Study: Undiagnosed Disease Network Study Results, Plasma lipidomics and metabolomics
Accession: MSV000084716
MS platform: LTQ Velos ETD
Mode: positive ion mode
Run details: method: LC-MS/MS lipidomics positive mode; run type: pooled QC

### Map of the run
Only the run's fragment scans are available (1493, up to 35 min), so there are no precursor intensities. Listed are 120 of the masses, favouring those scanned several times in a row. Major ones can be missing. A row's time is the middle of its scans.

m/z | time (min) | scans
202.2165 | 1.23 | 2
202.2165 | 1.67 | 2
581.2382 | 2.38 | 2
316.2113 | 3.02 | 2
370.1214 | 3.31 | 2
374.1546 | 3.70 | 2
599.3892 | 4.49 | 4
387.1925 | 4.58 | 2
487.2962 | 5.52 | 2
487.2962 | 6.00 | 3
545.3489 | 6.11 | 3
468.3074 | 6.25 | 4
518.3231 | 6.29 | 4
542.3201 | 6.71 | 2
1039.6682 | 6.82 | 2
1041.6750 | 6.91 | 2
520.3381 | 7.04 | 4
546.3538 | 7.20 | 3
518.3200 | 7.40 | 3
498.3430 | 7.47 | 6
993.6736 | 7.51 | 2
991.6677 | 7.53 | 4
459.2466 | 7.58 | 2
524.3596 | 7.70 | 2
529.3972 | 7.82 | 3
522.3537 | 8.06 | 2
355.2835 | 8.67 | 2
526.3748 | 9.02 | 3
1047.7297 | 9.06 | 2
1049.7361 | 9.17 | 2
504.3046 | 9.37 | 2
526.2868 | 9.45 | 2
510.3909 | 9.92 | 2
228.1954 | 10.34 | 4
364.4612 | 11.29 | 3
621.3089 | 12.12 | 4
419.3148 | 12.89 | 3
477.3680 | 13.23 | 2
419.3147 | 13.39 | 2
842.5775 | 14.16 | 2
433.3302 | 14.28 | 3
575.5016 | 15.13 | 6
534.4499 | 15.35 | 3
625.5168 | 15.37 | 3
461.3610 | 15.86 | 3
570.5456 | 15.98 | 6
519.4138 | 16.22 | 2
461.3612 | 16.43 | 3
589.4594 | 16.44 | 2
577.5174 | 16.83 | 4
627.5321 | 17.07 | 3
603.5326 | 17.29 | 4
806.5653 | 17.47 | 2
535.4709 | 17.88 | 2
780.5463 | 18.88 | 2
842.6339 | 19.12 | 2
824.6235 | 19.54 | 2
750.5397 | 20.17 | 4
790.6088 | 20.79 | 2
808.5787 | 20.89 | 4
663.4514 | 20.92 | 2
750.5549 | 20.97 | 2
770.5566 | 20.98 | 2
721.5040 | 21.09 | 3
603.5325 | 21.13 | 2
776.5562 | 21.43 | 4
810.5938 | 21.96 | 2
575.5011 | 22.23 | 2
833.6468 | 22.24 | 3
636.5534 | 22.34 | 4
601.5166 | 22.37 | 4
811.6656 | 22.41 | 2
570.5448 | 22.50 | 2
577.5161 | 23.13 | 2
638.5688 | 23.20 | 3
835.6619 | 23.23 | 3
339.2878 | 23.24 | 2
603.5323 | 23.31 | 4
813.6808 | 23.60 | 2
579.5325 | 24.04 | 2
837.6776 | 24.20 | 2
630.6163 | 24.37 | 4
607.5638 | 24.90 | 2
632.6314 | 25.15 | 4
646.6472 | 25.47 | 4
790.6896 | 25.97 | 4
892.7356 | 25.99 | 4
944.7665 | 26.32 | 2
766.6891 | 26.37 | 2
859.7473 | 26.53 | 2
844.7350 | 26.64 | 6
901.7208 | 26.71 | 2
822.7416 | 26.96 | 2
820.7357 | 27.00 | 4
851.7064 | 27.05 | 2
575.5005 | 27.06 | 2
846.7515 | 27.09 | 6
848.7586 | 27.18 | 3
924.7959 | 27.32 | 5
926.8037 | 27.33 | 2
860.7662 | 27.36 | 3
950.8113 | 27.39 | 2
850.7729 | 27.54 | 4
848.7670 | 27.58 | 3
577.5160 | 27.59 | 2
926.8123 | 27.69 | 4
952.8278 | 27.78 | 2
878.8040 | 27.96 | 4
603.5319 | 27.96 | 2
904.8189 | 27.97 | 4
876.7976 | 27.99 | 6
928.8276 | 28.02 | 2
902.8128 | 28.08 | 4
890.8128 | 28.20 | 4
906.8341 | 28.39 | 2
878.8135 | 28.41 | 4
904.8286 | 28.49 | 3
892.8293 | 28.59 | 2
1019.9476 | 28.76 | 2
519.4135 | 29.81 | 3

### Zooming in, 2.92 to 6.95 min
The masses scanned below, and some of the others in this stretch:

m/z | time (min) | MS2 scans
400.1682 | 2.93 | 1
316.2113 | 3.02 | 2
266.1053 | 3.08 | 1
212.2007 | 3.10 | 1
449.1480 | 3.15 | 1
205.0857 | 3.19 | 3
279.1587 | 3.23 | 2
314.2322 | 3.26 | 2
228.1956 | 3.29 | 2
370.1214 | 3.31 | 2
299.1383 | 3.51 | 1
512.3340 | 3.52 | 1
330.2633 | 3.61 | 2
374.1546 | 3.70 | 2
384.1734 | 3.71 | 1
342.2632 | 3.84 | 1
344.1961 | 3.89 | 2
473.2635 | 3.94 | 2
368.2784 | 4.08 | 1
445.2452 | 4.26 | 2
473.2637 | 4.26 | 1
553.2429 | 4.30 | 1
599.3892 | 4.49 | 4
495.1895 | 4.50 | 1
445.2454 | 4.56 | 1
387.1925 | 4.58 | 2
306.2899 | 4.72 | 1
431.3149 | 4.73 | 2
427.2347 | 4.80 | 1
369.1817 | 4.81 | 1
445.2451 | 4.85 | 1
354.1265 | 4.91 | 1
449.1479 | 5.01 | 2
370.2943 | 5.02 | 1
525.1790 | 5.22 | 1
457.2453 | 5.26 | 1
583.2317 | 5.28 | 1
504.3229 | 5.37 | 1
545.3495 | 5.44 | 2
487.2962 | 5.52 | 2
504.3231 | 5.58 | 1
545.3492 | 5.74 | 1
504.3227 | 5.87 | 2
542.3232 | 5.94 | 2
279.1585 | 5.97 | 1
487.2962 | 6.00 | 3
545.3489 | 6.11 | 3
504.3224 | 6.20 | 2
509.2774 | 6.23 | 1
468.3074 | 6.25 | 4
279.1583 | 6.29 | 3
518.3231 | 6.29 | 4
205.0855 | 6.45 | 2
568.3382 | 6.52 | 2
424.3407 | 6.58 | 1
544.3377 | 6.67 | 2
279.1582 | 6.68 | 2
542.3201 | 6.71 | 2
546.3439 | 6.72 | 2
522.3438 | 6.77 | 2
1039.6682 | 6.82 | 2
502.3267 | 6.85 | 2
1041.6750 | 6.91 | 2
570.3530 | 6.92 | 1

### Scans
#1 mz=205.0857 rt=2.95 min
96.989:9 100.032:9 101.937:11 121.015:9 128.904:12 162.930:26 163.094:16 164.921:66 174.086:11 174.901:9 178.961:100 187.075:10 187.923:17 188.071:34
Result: Reads as inorganic or metal-containing ion. This scan alone may not settle the call. Confidence 0.78.

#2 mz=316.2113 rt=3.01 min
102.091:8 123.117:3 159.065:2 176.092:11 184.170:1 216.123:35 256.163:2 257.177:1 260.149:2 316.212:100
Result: Tentatively COC(=O)CCC(=O)OCCN1C(C)(C)CC(O)CC1(C)C (C16H29NO5, [M+H]+). Confidence 0.63.
Peaks:
316.212 precursor
260.149 C12H22NO5+
216.123 C10H18NO4+
176.092 C7H14NO4+
159.065 C7H11O4+
123.117 C9H15+
102.091 C5H12NO+
Candidates for C16H29NO5 [M+H]+, with the chance of each:
COC(=O)CCC(=O)OCCN1C(C)(C)CC(O)CC1(C)C 0.63
C=C(CC(=O)OC)OOCCN1C(C)(C)CC(O)CC1(C)C 0.06
COC(=O)CCC(=O)OCCN1C(C)(C)CCC(O)C1(C)C 0.03
none of these 0.28

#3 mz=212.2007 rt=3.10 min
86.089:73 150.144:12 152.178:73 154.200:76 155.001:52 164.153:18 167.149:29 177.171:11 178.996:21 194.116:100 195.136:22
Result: Best ion formula, uncertain: C13H26NO+. This scan alone may not settle the call. Some main peaks are unassigned, so the spectrum may be mixed.

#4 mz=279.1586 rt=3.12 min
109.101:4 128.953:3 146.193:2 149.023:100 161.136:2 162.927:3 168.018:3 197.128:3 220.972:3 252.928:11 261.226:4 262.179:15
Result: Likely formula C16H22O4 ([M+H]+, ion C16H23O4+). Confidence 0.91. Class: Benzene and substituted derivatives. This scan alone may not settle the call.
Peaks:
149.023 C8H5O3+

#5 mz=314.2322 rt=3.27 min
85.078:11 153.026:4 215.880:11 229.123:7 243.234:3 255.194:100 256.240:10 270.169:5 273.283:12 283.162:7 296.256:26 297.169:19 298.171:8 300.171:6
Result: Composition C17H32NO4+; not identified further. This scan alone may not settle the call.

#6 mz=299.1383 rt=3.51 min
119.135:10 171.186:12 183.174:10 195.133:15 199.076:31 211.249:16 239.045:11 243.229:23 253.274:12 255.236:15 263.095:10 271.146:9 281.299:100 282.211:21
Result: Best ion formula, uncertain: C17H19N2O3+. This scan alone may not settle the call. Some main peaks are unassigned, so the spectrum may be mixed.

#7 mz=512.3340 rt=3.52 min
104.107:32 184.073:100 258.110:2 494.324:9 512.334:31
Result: A weak lead: LPC 16:0;O, C24H50NO8P, [M+H]+. Confidence 0.99.
Peaks:
512.334 precursor
494.324 C24H49NO7P+
184.073 C5H15NO4P+
104.107 C5H14NO+

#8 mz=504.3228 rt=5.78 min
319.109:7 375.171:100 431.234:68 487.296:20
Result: Best ion formula, uncertain: C29H47NO4P+. Confidence 0.59.
Peaks:
487.296 C29H44O4P+
431.234 C25H36O4P+
375.171 C21H28O4P+
319.109 C17H20O4P+
Candidates for C29H43O4P [M+NH4]+, with the chance of each:
CC(C)(C)c1cc2c(c(C(C)(C)C)c1)OP(=O)(O)Oc1c(cc(C(C)(C)C)cc1C(C)(C)C)C2 0.47
none of these 0.53

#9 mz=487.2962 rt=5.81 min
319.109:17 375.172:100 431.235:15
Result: Tentatively CC(C)(C)c1cc2c(c(C(C)(C)C)c1)OP(=O)(O)Oc1c(cc(C(C)(C)C)cc1C(C)(C)C)C2 (C29H43O4P, [M+H]+). Confidence 0.53. Class: Organic phosphoric acids and derivatives.
Peaks:
431.235 C25H36O4P+
375.172 C21H28O4P+
319.109 C17H20O4P+
Candidates for C29H43O4P [M+H]+, with the chance of each:
CC(C)(C)c1cc2c(c(C(C)(C)C)c1)OP(=O)(O)Oc1c(cc(C(C)(C)C)cc1C(C)(C)C)C2 0.53
CC(C)(C)c1ccc2c(C(C)(C)C)c1Cc1c(C(C)(C)C)ccc(c1C(C)(C)C)OP(=O)(O)O2 0.04
COP1(=O)Oc2c(cc(C(C)(C)C)cc2C(C)(C)C)-c2cc(C(C)(C)C)cc(C(C)(C)C)c2O1 0.04
CC(C)(C)c1cc2c(c(C(C)(C)C)c1)Cc1c(cc(C(C)(C)C)cc1C(C)(C)C)OP(=O)(O)O2 0.04
none of these 0.35

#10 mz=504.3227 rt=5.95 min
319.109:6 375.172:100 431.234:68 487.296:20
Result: Best ion formula, uncertain: C29H47NO4P+. Confidence 0.59.
Peaks:
487.296 C29H44O4P+
431.234 C25H36O4P+
375.172 C21H28O4P+
319.109 C17H20O4P+
Candidates for C29H43O4P [M+NH4]+, with the chance of each:
CC(C)(C)c1cc2c(c(C(C)(C)C)c1)OP(=O)(O)Oc1c(cc(C(C)(C)C)cc1C(C)(C)C)C2 0.47
none of these 0.53

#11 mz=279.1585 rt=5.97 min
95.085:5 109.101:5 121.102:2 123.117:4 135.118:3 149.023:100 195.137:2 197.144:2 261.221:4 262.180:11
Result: Tentatively Dibutyl phthalate, CCCCOC(=O)c1ccccc1C(=O)OCCCC or a related isomer (C16H22O4, [M+H]+). Confidence 0.51. Class: Benzene and substituted derivatives.
Peaks:
149.023 C8H5O3+
109.101 C8H13+
95.085 C7H11+

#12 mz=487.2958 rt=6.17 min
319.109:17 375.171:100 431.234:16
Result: Tentatively CC(C)(C)c1cc2c(c(C(C)(C)C)c1)OP(=O)(O)Oc1c(cc(C(C)(C)C)cc1C(C)(C)C)C2 (C29H43O4P, [M+H]+). Confidence 0.53. Class: Organic phosphoric acids and derivatives.
Peaks:
431.234 C25H36O4P+
375.171 C21H28O4P+
319.109 C17H20O4P+
Candidates for C29H43O4P [M+H]+, with the chance of each:
CC(C)(C)c1cc2c(c(C(C)(C)C)c1)OP(=O)(O)Oc1c(cc(C(C)(C)C)cc1C(C)(C)C)C2 0.53
CC(C)(C)c1ccc2c(C(C)(C)C)c1Cc1c(C(C)(C)C)ccc(c1C(C)(C)C)OP(=O)(O)O2 0.04
COP1(=O)Oc2c(cc(C(C)(C)C)cc2C(C)(C)C)-c2cc(C(C)(C)C)cc(C(C)(C)C)c2O1 0.04
CC(C)(C)c1cc2c(c(C(C)(C)C)c1)Cc1c(cc(C(C)(C)C)cc1C(C)(C)C)OP(=O)(O)O2 0.04
none of these 0.35

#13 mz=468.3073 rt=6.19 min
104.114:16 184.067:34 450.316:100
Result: Composition C22H47NO7P+; not identified further. Some main peaks are unassigned, so the spectrum may be mixed.

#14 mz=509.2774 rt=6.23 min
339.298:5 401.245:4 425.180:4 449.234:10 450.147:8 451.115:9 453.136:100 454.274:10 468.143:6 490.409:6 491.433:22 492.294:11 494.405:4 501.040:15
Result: Best ion formula, uncertain: C29H43NaO4P+. This ion alone may not settle the call.

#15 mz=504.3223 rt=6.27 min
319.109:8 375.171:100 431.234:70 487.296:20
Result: Best ion formula, uncertain: C29H47NO4P+. Confidence 0.59.
Peaks:
487.296 C29H44O4P+
431.234 C25H36O4P+
375.171 C21H28O4P+
319.109 C17H20O4P+
Candidates for C29H43O4P [M+NH4]+, with the chance of each:
CC(C)(C)c1cc2c(c(C(C)(C)C)c1)OP(=O)(O)Oc1c(cc(C(C)(C)C)cc1C(C)(C)C)C2 0.47
none of these 0.53

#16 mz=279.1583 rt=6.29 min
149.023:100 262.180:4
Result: Tentatively Dibutyl phthalate, CCCCOC(=O)c1ccccc1C(=O)OCCCC or a related isomer (C16H22O4, [M+H]+). Confidence 0.52. Class: Benzene and substituted derivatives.
Peaks:
149.023 C8H5O3+

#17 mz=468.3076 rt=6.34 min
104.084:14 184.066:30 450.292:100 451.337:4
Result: Best ion formula, uncertain: C22H47NO7P+. This scan alone may not settle the call.

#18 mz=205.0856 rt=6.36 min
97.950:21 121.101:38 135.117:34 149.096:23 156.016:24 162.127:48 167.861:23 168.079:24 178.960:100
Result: Best ion formula, uncertain: C12H13O3+. This scan alone may not settle the call.

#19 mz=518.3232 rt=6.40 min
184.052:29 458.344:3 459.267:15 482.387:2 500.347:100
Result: Composition C26H49NO7P+; not identified further. This scan alone may not settle the call. Some main peaks are unassigned, so the spectrum may be mixed.

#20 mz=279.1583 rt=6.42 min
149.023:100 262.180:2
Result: Tentatively Dibutyl phthalate, CCCCOC(=O)c1ccccc1C(=O)OCCCC or a related isomer (C16H22O4, [M+H]+). Confidence 0.52. Class: Benzene and substituted derivatives.
Peaks:
149.023 C8H5O3+

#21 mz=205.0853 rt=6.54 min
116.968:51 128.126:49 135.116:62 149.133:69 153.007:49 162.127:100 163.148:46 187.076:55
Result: Best ion formula, uncertain: C12H13O3+. This scan alone may not settle the call.

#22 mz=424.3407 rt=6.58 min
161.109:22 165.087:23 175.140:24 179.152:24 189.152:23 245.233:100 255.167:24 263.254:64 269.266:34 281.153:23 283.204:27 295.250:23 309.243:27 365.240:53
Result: Best ion formula, uncertain: C25H46NO4+. This scan alone may not settle the call.

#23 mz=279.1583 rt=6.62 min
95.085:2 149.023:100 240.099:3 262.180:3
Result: Tentatively Dibutyl phthalate, CCCCOC(=O)c1ccccc1C(=O)OCCCC or a related isomer (C16H22O4, [M+H]+). Confidence 0.52. Class: Benzene and substituted derivatives.
Peaks:
149.023 C8H5O3+

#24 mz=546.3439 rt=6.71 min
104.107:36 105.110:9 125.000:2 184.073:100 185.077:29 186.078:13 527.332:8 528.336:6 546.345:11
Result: Best ion formula, uncertain: C28H51NO7P+. The selected precursor is its M+2 isotope peak. Confidence 0.56.

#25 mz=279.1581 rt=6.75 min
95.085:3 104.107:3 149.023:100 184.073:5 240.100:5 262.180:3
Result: Tentatively Dibutyl phthalate, CCCCOC(=O)c1ccccc1C(=O)OCCCC or a related isomer (C16H22O4, [M+H]+). Confidence 0.51. Class: Benzene and substituted derivatives.
Peaks:
149.023 C8H5O3+

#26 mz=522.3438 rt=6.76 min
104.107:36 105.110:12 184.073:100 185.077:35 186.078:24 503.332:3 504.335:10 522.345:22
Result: A weak lead: LPC 18:2, C26H50NO7P, [M+H]+. The selected precursor is its M+2 isotope peak. Confidence 0.70.

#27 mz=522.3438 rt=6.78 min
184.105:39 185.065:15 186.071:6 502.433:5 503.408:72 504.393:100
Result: Best ion formula, uncertain: C26H51NO7P+. The selected precursor is its M+2 isotope peak.

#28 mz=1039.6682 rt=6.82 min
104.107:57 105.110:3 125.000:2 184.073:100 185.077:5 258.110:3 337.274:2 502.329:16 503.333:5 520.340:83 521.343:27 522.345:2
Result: Best ion formula, uncertain: C52H101N2O14P2+. Confidence 0.84. Class: Glycerophospholipids.
Peaks:
184.073 C5H15NO4P+
104.107 C5H14NO+

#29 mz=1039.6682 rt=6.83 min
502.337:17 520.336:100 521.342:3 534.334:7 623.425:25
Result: Best ion formula, uncertain: C52H101N2O14P2+. This scan alone may not settle the call. Some main peaks are unassigned, so the spectrum may be mixed.

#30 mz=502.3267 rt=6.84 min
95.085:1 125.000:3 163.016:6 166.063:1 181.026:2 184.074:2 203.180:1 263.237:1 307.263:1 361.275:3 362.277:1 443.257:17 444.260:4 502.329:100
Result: Best ion formula, uncertain: C26H49NO6P+. Confidence 0.88.
Peaks:
502.329 precursor
443.257 C23H40O6P+
361.275 C23H37O3+
184.074 C5H15NO4P+
181.026 C5H10O5P+
163.016 C5H8O4P+
125.000 C2H6O4P+
95.085 C7H11+

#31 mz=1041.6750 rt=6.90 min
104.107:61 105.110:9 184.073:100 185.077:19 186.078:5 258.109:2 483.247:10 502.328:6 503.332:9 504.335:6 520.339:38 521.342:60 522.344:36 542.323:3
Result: Best ion formula, uncertain: C52H101N2O14P2+. The selected precursor is its M+2 isotope peak. Confidence 0.82.

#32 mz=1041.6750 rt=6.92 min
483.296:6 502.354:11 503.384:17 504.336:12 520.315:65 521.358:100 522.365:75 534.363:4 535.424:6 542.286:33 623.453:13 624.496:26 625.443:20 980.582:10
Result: Best ion formula, uncertain: C52H101N2O14P2+. The selected precursor is its M+2 isotope peak.

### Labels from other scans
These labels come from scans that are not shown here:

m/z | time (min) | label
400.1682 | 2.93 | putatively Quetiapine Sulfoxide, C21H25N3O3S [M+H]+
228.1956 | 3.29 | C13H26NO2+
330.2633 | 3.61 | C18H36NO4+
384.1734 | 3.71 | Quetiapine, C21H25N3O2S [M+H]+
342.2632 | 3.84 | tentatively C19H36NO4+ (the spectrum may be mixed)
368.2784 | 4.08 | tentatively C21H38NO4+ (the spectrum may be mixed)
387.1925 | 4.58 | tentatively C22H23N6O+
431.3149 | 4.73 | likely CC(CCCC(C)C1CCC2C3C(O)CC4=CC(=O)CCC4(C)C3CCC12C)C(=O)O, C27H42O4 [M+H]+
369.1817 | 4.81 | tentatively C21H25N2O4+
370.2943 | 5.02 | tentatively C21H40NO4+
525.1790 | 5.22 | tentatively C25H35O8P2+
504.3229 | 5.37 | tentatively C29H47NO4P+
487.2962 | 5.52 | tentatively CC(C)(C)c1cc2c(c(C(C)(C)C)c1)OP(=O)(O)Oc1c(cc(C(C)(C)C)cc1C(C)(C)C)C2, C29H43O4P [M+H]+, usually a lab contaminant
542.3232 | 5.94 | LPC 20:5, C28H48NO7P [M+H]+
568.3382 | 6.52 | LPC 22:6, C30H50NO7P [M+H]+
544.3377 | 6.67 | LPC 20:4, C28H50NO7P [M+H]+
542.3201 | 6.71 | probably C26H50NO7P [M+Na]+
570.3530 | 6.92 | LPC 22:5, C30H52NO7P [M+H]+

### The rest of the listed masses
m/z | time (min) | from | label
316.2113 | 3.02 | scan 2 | tentatively COC(=O)CCC(=O)OCCN1C(C)(C)CC(O)CC1(C)C, C16H29NO5 [M+H]+, usually a lab contaminant
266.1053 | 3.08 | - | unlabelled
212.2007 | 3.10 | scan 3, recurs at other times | tentatively C13H26NO+ (the spectrum may be mixed) (perhaps background, or a peak's tail)
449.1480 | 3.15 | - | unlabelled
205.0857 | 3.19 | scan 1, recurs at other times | probably an inorganic or metal-containing ion (perhaps background, or a peak's tail)
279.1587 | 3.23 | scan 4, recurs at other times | probably C16H22O4 [M+H]+ (perhaps background, or a peak's tail)
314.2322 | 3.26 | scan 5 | probably C17H32NO4+
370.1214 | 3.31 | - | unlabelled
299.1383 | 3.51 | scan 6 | tentatively C17H19N2O3+ (the spectrum may be mixed)
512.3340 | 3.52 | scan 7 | tentatively LPC 16:0;O, C24H50NO8P [M+H]+
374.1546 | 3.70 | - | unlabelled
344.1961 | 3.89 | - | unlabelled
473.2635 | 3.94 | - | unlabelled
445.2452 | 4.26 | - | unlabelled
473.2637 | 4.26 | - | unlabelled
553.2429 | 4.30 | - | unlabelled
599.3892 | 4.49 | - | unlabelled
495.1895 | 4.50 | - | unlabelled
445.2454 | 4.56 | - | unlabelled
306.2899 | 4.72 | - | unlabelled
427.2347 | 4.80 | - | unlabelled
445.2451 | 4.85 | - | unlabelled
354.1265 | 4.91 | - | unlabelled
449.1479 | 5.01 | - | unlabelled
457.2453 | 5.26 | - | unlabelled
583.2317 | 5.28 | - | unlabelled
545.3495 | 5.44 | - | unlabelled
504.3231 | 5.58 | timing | probably [M+NH4]+ of the molecule that gives 487.2962 (C29H43O4P), usually a lab contaminant
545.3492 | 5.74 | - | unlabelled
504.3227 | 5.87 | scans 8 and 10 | tentatively C29H47NO4P+
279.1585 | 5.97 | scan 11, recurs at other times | tentatively Dibutyl phthalate or an isomer, C16H22O4 [M+H]+, usually a lab contaminant (perhaps background, or a peak's tail)
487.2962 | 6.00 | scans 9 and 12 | tentatively CC(C)(C)c1cc2c(c(C(C)(C)C)c1)OP(=O)(O)Oc1c(cc(C(C)(C)C)cc1C(C)(C)C)C2, C29H43O4P [M+H]+, usually a lab contaminant
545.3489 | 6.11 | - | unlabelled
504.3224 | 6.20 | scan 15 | tentatively C29H47NO4P+
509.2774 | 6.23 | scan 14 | tentatively C29H43NaO4P+
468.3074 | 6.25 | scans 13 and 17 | probably C22H47NO7P+ (the spectrum may be mixed)
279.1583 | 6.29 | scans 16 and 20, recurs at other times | tentatively Dibutyl phthalate or an isomer, C16H22O4 [M+H]+, usually a lab contaminant (perhaps background, or a peak's tail)
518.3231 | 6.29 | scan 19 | probably C26H49NO7P+ (the spectrum may be mixed)
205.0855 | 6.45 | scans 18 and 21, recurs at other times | tentatively C12H13O3+ (perhaps background, or a peak's tail)
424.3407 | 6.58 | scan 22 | tentatively C25H46NO4+
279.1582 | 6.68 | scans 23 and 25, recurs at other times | tentatively Dibutyl phthalate or an isomer, C16H22O4 [M+H]+, usually a lab contaminant (perhaps background, or a peak's tail)
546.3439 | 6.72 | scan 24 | perhaps an isotope peak of C28H51NO7P+
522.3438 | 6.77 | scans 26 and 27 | perhaps an isotope peak of C26H51NO7P+
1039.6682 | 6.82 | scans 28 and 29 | tentatively C52H101N2O14P2+
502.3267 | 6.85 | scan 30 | tentatively C26H49NO6P+
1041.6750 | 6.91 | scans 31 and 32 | perhaps an isotope peak of C52H101N2O14P2+

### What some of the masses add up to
- At 5.52 min, 2 masses probably come from one molecule, tentatively CC(C)(C)c1cc2c(c(C(C)(C)C)c1)OP(=O)(O)Oc1c(cc(C(C)(C)C)cc1C(C)(C)C)C2 (C29H43O4P), usually a lab contaminant: 487.2962 [M+H]+ and 504.3231 [M+NH4]+.